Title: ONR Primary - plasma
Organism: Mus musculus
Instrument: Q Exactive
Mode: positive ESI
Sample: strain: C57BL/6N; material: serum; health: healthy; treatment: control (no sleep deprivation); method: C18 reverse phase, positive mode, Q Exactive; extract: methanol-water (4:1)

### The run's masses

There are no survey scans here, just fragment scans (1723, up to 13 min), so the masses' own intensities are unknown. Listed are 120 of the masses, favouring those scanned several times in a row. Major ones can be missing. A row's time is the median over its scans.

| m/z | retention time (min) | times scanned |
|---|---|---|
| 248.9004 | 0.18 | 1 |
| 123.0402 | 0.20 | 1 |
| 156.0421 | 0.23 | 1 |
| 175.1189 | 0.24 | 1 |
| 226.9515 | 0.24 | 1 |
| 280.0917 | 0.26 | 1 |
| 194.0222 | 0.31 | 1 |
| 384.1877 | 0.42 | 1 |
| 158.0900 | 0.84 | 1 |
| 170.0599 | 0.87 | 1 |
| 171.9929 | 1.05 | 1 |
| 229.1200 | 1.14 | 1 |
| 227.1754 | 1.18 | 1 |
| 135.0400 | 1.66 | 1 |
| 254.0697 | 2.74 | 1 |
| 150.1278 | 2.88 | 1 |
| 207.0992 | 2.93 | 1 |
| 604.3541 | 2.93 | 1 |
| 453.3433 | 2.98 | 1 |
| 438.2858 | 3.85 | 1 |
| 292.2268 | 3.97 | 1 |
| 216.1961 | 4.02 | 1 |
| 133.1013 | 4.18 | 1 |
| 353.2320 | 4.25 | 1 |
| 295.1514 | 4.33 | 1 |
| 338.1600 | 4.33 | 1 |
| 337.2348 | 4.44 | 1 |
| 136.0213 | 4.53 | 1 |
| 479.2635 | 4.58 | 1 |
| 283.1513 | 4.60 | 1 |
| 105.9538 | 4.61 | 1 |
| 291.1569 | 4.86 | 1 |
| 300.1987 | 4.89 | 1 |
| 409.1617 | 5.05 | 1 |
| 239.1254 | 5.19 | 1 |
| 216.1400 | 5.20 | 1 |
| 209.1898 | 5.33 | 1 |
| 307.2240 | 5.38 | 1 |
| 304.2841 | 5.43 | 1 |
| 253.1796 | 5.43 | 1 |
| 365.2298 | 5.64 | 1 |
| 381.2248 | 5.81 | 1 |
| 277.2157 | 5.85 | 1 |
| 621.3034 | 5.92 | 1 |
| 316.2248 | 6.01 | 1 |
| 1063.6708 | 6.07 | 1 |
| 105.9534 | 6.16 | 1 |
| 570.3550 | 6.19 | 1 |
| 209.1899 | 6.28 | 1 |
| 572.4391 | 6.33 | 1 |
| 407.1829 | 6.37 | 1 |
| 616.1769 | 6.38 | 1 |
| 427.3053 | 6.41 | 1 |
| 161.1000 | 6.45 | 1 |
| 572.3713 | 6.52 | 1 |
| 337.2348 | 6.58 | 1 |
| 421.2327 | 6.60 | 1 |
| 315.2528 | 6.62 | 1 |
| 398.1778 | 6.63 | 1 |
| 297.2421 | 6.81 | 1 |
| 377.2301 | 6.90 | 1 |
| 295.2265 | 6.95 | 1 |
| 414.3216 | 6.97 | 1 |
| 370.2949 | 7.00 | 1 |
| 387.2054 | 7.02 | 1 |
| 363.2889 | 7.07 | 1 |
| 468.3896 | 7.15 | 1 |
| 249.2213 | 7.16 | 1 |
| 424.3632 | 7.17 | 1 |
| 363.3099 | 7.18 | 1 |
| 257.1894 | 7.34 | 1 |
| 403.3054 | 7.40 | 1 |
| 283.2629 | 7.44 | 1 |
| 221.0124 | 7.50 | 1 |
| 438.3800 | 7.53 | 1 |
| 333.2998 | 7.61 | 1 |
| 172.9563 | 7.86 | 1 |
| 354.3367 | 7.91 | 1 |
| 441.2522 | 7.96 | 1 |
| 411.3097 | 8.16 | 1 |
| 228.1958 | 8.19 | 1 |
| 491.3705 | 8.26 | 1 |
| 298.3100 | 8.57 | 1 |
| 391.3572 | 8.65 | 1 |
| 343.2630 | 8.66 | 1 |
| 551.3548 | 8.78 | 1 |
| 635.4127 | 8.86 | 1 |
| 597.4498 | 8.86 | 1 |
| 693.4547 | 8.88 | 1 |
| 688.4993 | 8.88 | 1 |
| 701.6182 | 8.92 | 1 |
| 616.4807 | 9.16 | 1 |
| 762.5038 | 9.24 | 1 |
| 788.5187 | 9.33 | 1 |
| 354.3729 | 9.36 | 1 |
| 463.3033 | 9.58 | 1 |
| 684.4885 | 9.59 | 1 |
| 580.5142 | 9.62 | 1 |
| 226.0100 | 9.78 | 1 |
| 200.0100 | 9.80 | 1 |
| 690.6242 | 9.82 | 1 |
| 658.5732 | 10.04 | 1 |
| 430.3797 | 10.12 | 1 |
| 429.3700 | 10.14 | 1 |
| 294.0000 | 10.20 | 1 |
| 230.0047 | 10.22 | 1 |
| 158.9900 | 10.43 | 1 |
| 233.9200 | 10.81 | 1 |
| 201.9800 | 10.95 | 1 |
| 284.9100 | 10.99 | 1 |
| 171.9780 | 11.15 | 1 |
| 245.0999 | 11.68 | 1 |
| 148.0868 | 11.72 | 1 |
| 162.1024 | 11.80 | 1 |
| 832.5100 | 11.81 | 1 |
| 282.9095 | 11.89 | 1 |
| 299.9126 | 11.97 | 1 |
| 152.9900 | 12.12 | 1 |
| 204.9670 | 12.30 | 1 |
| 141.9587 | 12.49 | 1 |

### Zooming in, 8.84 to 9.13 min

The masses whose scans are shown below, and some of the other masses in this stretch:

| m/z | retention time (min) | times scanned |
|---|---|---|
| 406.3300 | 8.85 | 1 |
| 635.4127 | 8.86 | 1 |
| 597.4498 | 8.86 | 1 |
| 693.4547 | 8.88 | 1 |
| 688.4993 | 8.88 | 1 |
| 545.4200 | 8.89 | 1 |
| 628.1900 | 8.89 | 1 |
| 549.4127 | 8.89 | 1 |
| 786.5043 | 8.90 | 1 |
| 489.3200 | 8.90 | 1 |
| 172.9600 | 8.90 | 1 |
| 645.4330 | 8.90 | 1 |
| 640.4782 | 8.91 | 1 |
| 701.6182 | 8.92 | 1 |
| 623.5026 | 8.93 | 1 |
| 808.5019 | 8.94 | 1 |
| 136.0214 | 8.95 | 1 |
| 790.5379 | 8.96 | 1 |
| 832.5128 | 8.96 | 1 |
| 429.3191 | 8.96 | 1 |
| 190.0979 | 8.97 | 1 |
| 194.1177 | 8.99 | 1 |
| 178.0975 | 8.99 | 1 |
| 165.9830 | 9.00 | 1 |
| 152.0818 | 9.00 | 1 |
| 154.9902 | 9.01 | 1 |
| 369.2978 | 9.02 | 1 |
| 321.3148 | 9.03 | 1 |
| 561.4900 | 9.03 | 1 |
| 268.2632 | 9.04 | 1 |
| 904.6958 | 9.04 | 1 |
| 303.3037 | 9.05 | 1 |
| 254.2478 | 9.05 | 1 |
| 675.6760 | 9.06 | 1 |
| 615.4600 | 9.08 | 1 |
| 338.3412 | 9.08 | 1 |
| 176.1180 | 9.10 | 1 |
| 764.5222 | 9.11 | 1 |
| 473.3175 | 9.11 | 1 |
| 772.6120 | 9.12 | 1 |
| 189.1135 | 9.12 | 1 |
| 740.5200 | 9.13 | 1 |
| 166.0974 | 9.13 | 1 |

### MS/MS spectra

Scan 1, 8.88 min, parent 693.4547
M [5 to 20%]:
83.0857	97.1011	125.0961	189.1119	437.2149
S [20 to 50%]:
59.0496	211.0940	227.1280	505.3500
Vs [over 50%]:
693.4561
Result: Tentative composition C37H66NaO10+.
Peak formulas, by exact mass:
  693.4561: precursor
  505.3500: C28H50NaO6+ (C9H16O4 lost)
  437.2149: C21H34NaO8+
  227.1280: C12H19O4+
  211.0940: C9H16NaO4+
  189.1119: C9H17O4+
  125.0961: C8H13O+
  97.1011: C7H13+
  83.0857: C6H11+
  59.0496: C3H7O+

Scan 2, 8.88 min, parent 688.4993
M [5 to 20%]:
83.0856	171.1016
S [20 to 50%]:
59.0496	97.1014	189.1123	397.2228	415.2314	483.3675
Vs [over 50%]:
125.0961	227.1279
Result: Tentative composition C37H70NO10+.
Peak formulas, by exact mass:
  483.3675: C28H51O6+
  415.2314: C21H35O8+
  227.1279: C12H19O4+
  189.1123: C9H17O4+
  171.1016: C9H15O3+
  125.0961: C8H13O+
  97.1014: C7H13+
  83.0856: C6H11+
  59.0496: C3H7O+

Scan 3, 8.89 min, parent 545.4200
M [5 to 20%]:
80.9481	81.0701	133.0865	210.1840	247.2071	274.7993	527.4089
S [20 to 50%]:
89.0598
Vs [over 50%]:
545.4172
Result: Tentative composition C34H57O5+. (p = 0.86).
Peak formulas, by exact mass:
  545.4172: precursor
  527.4089: C34H55O4+ (H2O lost)
  81.0701: C6H9+
Possible structures for C34H56O5 [M+H]+ (probability):
  CC(C)C(C)C1OC(C)(C)OC1C(C)C1CCC2C3CC(=O)C4CC5OC(C)(C)OC5CC4(C)C3CCC12C 0.09
  CCCCCCCCCCCCCCCCCCCCCCCc1cc(=O)c2c(O)c(CO)c(O)c(C)c2o1 (in silico) 0.03
  other 0.88

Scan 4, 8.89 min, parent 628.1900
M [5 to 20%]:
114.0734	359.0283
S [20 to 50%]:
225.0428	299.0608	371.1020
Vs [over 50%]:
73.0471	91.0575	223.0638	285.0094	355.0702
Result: Reads as siloxane background ion. (p = 0.95)

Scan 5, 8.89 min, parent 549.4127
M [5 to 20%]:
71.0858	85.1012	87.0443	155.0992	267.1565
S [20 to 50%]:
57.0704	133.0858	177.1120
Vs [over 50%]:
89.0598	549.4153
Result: Tentative composition C31H58NaO6+. The call may need more than this one scan. (p = 0.63).
Peak formulas, by exact mass:
  549.4153: precursor
  267.1565: C13H24NaO4+
  87.0443: C4H7O2+
  85.1012: C6H13+
  71.0858: C5H11+
  57.0704: C4H9+

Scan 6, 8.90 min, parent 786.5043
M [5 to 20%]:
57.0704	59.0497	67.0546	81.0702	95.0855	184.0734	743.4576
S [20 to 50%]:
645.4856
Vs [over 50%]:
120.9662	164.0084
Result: Tentative composition C43H74NNaO8P+. (p = 0.59).
Peak formulas, by exact mass:
  645.4856: C41H66NaO4+ (C2H8NO4P lost)
  164.0084: C2H8NNaO4P+
  95.0855: C7H11+
  81.0702: C6H9+
  67.0546: C5H7+
  59.0497: C3H7O+
  57.0704: C4H9+

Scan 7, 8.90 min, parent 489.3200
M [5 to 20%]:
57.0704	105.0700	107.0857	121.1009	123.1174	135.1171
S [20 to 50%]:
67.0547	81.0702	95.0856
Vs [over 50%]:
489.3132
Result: Tentative formulas, best first: C29H45O6+ 0.75. If C29H45O6+: assigned ions: 135.1171 C10H15+, 123.1174 C9H15+, 121.1009 C9H13+, 107.0857 C8H11+, 105.0700 C8H9+, 95.0856 C7H11+, 81.0702 C6H9+, 67.0547 C5H7+, 57.0704 C4H9+.

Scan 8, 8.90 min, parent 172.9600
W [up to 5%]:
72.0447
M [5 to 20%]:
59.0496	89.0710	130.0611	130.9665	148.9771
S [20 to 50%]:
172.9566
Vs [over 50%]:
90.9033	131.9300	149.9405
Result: Reads as inorganic or metal-containing ion. (p = 0.80)

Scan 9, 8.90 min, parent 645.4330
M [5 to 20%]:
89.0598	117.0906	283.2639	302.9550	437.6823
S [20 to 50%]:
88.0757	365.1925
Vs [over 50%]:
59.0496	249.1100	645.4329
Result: C36H62NaO8+; most likely C36H62O8 as [M+Na]+. No structure assigned. A better scan would help confirm this. (p = 0.86).
Peak formulas, by exact mass:
  645.4329: precursor
  365.1925: C18H30NaO6+
  283.2639: C18H35O2+
  249.1100: C12H18NaO4+
  117.0906: C6H13O2+
  59.0496: C3H7O+

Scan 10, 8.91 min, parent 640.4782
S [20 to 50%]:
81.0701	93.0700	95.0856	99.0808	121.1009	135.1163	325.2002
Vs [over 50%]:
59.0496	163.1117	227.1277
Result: Elutes with scan 9, and the two masses fit one molecule, C36H62O8, as [M+Na]+ there and [M+NH4]+ here. The ion is then C36H66NO8+.
Peak formulas, by exact mass:
  325.2002: C18H29O5+
  227.1277: C12H19O4+
  163.1117: C11H15O+
  135.1163: C10H15+
  121.1009: C9H13+
  99.0808: C6H11O+
  95.0856: C7H11+
  93.0700: C7H9+
  81.0701: C6H9+
  59.0496: C3H7O+

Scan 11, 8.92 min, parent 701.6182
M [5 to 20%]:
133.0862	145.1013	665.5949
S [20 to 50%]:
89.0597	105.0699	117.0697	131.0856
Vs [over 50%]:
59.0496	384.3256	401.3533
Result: Tentative composition C44H81N2O4+. (p = 0.64).
Peak formulas, by exact mass:
  401.3533: C26H45N2O+
  384.3256: C26H42NO+
  145.1013: C11H13+
  131.0856: C10H11+
  117.0697: C9H9+
  105.0699: C8H9+
  59.0496: C3H7O+
Possible structures for C44H80N2O4 [M+H]+ (probability):
  CCCCCCC(O)CCCCCCCCCCC(=O)NCc1cccc(CNC(=O)CCCCCCCCCCC(O)CCCCCC)c1 0.32
  CCCCCCC(O)CCCCCCCCCCC(=O)NCc1ccc(CNC(=O)CCCCCCCCCCC(O)CCCCCC)cc1 0.08
  CCC(O)CCCCCCCCCCCCCCC(=O)NCc1cccc(CNC(=O)CCCCCCCCCCCCCCC(O)CC)c1 0.03
  CCCC(O)CCCCCCCCCCCCCC(=O)NCc1cccc(CNC(=O)CCCCCCCCCCCCCC(O)CCC)c1 0.03
  other 0.54

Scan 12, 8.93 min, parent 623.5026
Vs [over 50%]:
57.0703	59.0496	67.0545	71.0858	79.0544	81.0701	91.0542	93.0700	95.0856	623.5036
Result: Tentative composition C41H67O4+.
Peak formulas, by exact mass:
  623.5036: precursor
  95.0856: C7H11+
  93.0700: C7H9+
  91.0542: C7H7+
  81.0701: C6H9+
  79.0544: C6H7+
  71.0858: C5H11+
  67.0545: C5H7+
  59.0496: C3H7O+
  57.0703: C4H9+

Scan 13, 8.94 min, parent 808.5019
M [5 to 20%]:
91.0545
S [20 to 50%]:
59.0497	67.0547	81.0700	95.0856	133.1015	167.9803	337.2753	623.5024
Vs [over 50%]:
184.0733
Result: By mass alone: 133.1015 C10H13+, 95.0856 C7H11+, 91.0545 C7H7+, 81.0700 C6H9+, 67.0547 C5H7+, 59.0497 C3H7O+. Commonly read as 91.0545 (benzyl or tropylium), though other structures fit.

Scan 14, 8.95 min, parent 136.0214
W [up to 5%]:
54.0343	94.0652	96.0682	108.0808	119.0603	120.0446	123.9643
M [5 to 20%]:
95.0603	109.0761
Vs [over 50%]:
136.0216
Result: Tentative composition C7H6NS+. The call may need more than this one scan.

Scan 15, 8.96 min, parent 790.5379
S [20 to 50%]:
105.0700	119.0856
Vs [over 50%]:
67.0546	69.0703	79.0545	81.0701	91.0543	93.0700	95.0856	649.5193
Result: PE 40:7, C45H76NO8P, [M+H]+; phosphatidylethanolamine by its class-specific fragments. Sum composition; the individual chains are not resolved.
Peak formulas, by exact mass:
  649.5193: C43H69O4+ (C2H8NO4P lost)
  119.0856: C9H11+
  105.0700: C8H9+
  95.0856: C7H11+
  93.0700: C7H9+
  91.0543: C7H7+
  81.0701: C6H9+
  79.0545: C6H7+
  69.0703: C5H9+
  67.0546: C5H7+

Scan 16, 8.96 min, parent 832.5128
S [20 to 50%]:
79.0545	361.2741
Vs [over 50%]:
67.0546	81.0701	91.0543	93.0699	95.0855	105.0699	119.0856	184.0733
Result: Lipid: PS 40:8 (C46H74NO10P, [M+H]+). Only the total of carbons and double bonds is known.
Peak formulas, by exact mass:
  361.2741: C23H37O3+
  119.0856: C9H11+
  105.0699: C8H9+
  95.0855: C7H11+
  93.0699: C7H9+
  91.0543: C7H7+
  81.0701: C6H9+
  79.0545: C6H7+
  67.0546: C5H7+

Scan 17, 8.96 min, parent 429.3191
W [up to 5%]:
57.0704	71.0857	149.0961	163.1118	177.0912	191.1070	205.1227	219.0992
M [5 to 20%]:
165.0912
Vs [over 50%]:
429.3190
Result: By mass alone: 163.1118 C11H15O+, 149.0961 C10H13O+, 71.0857 C5H11+, 57.0704 C4H9+. Tentative formulas, best first: C22H46NaO6+ 0.22.

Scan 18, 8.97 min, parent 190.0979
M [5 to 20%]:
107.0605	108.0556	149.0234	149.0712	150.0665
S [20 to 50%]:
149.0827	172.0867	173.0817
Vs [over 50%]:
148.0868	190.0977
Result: C10H12N3O+; most likely C10H11N3O as [M+H]+. No structure assigned. (p = 0.76).
Peak formulas, by exact mass:
  190.0977: precursor
  172.0867: C10H10N3+ (H2O lost)
  150.0665: C7H8N3O+ (C3H4 lost)
  149.0827: C9H11NO+•
  149.0712: C8H9N2O+ (C2H3N lost)
  148.0868: C8H10N3+ (C2H2O lost)
  108.0556: C5H6N3+ (C5H6O lost)
  107.0605: C6H7N2+ (C4H5NO lost)
Possible structures for C10H11N3O [M+H]+ (probability):
  Cc1cc(C)n2c(=O)cc(C)nc2n1 (in silico) 0.10
  other 0.90

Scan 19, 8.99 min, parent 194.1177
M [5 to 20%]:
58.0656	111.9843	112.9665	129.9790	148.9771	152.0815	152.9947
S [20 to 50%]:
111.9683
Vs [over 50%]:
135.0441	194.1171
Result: C11H16NO2+; most likely C11H16NO2 as [M]+. No structure assigned.

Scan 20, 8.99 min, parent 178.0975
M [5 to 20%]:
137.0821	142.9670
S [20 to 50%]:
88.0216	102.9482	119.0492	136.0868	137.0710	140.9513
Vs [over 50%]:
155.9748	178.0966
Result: Tentative composition C9H12N3O+. The call may need more than this one scan.

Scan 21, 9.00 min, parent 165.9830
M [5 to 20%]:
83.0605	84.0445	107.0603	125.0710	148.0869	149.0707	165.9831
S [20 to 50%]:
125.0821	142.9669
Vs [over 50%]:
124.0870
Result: Not annotated.

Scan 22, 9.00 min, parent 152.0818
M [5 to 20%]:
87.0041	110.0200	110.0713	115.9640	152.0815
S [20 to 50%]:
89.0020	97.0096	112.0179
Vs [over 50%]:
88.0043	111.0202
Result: Tentative composition C7H10N3O+. The call may need more than this one scan. Much of the strong signal is not assigned to this ion.

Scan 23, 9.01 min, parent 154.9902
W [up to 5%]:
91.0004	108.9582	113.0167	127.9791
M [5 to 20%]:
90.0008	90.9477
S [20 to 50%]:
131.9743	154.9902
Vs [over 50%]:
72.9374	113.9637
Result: Reads as inorganic or metal-containing ion. (p = 0.80)

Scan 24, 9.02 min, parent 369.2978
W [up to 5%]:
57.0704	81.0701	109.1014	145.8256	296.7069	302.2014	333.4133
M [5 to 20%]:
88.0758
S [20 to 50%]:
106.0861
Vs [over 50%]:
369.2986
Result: By mass alone: 109.1014 C8H13+, 106.0861 C4H12NO2+, 88.0758 C4H10NO+, 81.0701 C6H9+, 57.0704 C4H9+.

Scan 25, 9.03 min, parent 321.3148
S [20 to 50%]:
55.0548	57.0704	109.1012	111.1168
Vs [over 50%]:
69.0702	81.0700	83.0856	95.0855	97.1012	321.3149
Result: The ion is C22H41O+. Possibly formed in the source. (p = 1.00).
Peak formulas, by exact mass:
  321.3149: precursor
  111.1168: C8H15+
  109.1012: C8H13+
  97.1012: C7H13+
  95.0855: C7H11+
  83.0856: C6H11+
  81.0700: C6H9+
  69.0702: C5H9+
  57.0704: C4H9+
  55.0548: C4H7+

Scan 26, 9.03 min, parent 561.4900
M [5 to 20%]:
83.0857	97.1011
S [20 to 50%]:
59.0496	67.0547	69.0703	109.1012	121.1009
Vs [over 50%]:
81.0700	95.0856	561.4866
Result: The ion is C36H65O4+. (p = 1.00).
Peak formulas, by exact mass:
  561.4866: precursor
  121.1009: C9H13+
  109.1012: C8H13+
  97.1011: C7H13+
  95.0856: C7H11+
  83.0857: C6H11+
  81.0700: C6H9+
  69.0703: C5H9+
  67.0547: C5H7+
  59.0496: C3H7O+
Possible structures for C36H66O5 [M+H-H2O]+ (probability):
  CCCCCCC(O)CC=CCCCCCCCC(=O)OC(=O)CCCCCCCC=CCC(O)CCCCCC 0.04
  CCCCCC=CCC(CCCCCCCCC(=O)O)OC(CC=CCCCCC)CCCCCCCCC(=O)O 0.04
  CCCCCCC(CC=CCCCCCCCC(=O)O)OC(CC=CCCCCCCCC(=O)O)CCCCCC 0.04
  CCCCCCC(O)CC=CCCCCCCCC(=O)OC(CC=CCCCCCCCC(=O)O)CCCCCC 0.03
  other 0.85

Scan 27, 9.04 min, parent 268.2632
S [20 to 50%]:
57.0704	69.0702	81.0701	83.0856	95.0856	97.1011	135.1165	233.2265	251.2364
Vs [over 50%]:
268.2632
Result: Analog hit: FA 18:1 amide | [M+H]+ | delta -14.0157 | -CH2. Likely C17H33NO, observed as [M+H]+. Suggests one CH2 fewer (demethylated form or lower homolog).
Peak formulas, by exact mass:
  268.2632: precursor
  251.2364: C17H31O+ (NH3 lost)
  233.2265: C17H29+ (H2O + NH3 lost)
  135.1165: C10H15+
  97.1011: C7H13+ (C10H21NO lost)
  95.0856: C7H11+ (C10H23NO lost)
  83.0856: C6H11+ (C11H23NO lost)
  81.0701: C6H9+ (C11H25NO lost)
  69.0702: C5H9+ (C12H25NO lost)
  57.0704: C4H9+

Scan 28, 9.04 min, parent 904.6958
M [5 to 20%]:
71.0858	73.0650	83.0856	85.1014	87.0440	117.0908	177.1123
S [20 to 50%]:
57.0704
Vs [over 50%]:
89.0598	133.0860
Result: C46H98NO15+; most likely C46H94O15 as [M+NH4]+. No structure assigned. (p = 0.94).
Peak formulas, by exact mass:
  177.1123: C8H17O4+
  133.0860: C6H13O3+
  117.0908: C6H13O2+
  89.0598: C4H9O2+
  87.0440: C4H7O2+
  85.1014: C6H13+
  83.0856: C6H11+
  73.0650: C4H9O+
  71.0858: C5H11+
  57.0704: C4H9+
Possible structures for C46H94O15 [M+NH4]+ (probability):
  CCCCCCCCCCCCCCCCCCOCCOCCOCCOCCOCCOCCOCCOCCOCCOCCOCCOCCOCCOCCO 0.49
  other 0.51

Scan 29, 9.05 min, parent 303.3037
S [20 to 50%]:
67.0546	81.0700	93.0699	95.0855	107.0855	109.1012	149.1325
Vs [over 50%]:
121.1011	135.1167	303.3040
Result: The ion is C22H39+. Possibly formed in the source. (p = 0.98).
Peak formulas, by exact mass:
  303.3040: precursor
  149.1325: C11H17+ (C11H22 lost)
  135.1167: C10H15+ (C12H24 lost)
  121.1011: C9H13+ (C13H26 lost)
  109.1012: C8H13+ (C14H26 lost)
  107.0855: C8H11+ (C14H28 lost)
  95.0855: C7H11+
  93.0699: C7H9+
  81.0700: C6H9+
  67.0546: C5H7+

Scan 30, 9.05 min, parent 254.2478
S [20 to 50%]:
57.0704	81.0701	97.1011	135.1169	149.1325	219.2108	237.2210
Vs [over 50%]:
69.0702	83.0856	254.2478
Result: C16H32NO+; most likely C16H31NO as [M+H]+. No structure assigned. (p = 0.75).
Peak formulas, by exact mass:
  254.2478: precursor
  237.2210: C16H29O+ (NH3 lost)
  219.2108: C16H27+ (H2O + NH3 lost)
  135.1169: C10H15+
  97.1011: C7H13+ (C9H19NO lost)
  83.0856: C6H11+ (C10H21NO lost)
  81.0701: C6H9+ (C10H23NO lost)
  69.0702: C5H9+ (C11H23NO lost)
  57.0704: C4H9+ (C12H23NO lost)

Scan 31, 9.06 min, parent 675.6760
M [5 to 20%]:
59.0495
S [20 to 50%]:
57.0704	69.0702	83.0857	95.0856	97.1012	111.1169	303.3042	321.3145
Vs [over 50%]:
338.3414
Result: The ion is C44H87N2O2+. (p = 0.99).
Peak formulas, by exact mass:
  338.3414: C22H44NO+
  321.3145: C22H41O+
  303.3042: C22H39+
  111.1169: C8H15+
  97.1012: C7H13+
  95.0856: C7H11+
  83.0857: C6H11+
  69.0702: C5H9+
  59.0495: C3H7O+
  57.0704: C4H9+

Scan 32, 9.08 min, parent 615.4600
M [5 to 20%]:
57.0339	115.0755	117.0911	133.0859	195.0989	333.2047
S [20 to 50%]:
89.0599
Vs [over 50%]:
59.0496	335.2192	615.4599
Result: Tentative composition C36H64NaO6+. A better scan would help confirm this. (p = 0.77).
Peak formulas, by exact mass:
  615.4599: precursor
  335.2192: C18H32NaO4+
  333.2047: C18H30NaO4+
  195.0989: C9H16NaO3+
  117.0911: C6H13O2+
  115.0755: C6H11O2+
  59.0496: C3H7O+
  57.0339: C3H5O+

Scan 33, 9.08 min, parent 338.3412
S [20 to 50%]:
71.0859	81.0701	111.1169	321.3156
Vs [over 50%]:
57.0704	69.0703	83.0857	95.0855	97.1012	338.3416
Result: The ion is C22H44NO+. (p = 1.00). Class: Fatty Acyls. Possibly formed in the source.
Peak formulas, by exact mass:
  338.3416: precursor
  321.3156: C22H41O+ (NH3 lost)
  111.1169: C8H15+
  97.1012: C7H13+
  95.0855: C7H11+
  83.0857: C6H11+
  81.0701: C6H9+
  71.0859: C5H11+
  69.0703: C5H9+
  57.0704: C4H9+

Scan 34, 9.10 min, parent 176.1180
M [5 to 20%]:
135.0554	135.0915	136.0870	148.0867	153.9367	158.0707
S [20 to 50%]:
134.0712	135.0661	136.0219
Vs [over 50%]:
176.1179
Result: Tentative composition C10H14N3+.

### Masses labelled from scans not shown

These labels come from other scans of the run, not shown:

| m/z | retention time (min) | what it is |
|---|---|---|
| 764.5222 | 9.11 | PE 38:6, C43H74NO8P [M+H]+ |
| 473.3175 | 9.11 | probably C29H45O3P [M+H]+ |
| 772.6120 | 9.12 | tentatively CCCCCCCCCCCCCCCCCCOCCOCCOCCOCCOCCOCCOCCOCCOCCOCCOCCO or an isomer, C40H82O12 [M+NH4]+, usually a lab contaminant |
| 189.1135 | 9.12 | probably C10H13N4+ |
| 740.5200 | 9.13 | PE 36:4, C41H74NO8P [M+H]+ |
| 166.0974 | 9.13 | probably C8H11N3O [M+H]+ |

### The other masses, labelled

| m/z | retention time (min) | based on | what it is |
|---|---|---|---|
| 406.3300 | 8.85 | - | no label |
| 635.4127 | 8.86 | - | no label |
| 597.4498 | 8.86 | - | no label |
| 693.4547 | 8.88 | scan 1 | tentatively C37H66NaO10+ |
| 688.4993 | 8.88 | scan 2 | tentatively C37H70NO10+ |
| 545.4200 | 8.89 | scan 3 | tentatively C34H57O5+ |
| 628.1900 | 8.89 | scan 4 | probably a siloxane background ion |
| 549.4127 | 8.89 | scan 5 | tentatively C31H58NaO6+ |
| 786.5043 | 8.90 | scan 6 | tentatively C43H74NNaO8P+ |
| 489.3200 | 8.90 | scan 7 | no label |
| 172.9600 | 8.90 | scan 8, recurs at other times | probably an inorganic or metal-containing ion (perhaps background, or a peak's tail) |
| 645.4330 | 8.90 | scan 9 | probably C36H62O8 [M+Na]+ |
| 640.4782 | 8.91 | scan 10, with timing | probably [M+NH4]+ of the molecule that gives 645.4330 (C36H62O8) |
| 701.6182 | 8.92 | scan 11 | tentatively C44H81N2O4+ |
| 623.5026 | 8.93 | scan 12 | tentatively C41H67O4+ |
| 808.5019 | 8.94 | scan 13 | no label |
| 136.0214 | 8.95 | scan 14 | tentatively C7H6NS+ |
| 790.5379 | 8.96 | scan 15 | PE 40:7, C45H76NO8P [M+H]+ |
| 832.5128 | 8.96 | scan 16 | PS 40:8, C46H74NO10P [M+H]+ |
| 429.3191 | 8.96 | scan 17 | no label |
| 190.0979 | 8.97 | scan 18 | probably C10H11N3O [M+H]+ |
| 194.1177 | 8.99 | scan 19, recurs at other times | probably C11H16NO2 [M]+ (perhaps background, or a peak's tail) |
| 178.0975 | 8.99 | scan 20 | tentatively C9H12N3O+ |
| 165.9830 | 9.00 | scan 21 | no label |
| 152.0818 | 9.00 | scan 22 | tentatively C7H10N3O+ (the spectrum may be mixed) |
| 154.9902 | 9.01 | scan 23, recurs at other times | probably an inorganic or metal-containing ion (perhaps background, or a peak's tail) |
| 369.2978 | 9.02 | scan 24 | no label |
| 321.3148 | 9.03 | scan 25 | C22H41O+ |
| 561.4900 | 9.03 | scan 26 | C36H65O4+ |
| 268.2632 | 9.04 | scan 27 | probably C17H33NO [M+H]+ |
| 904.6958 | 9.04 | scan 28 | probably C46H94O15 [M+NH4]+ |
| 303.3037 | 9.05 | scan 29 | C22H39+ |
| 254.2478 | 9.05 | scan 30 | probably C16H31NO [M+H]+ |
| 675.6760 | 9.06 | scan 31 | C44H87N2O2+ |
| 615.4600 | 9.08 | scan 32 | tentatively C36H64NaO6+ |
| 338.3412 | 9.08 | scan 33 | C22H44NO+ |
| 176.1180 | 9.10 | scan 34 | tentatively C10H14N3+ |

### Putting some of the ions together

- At 8.90 min, 2 masses probably come from one molecule, C36H62O8: 645.4330 [M+Na]+ and 640.4782 [M+NH4]+.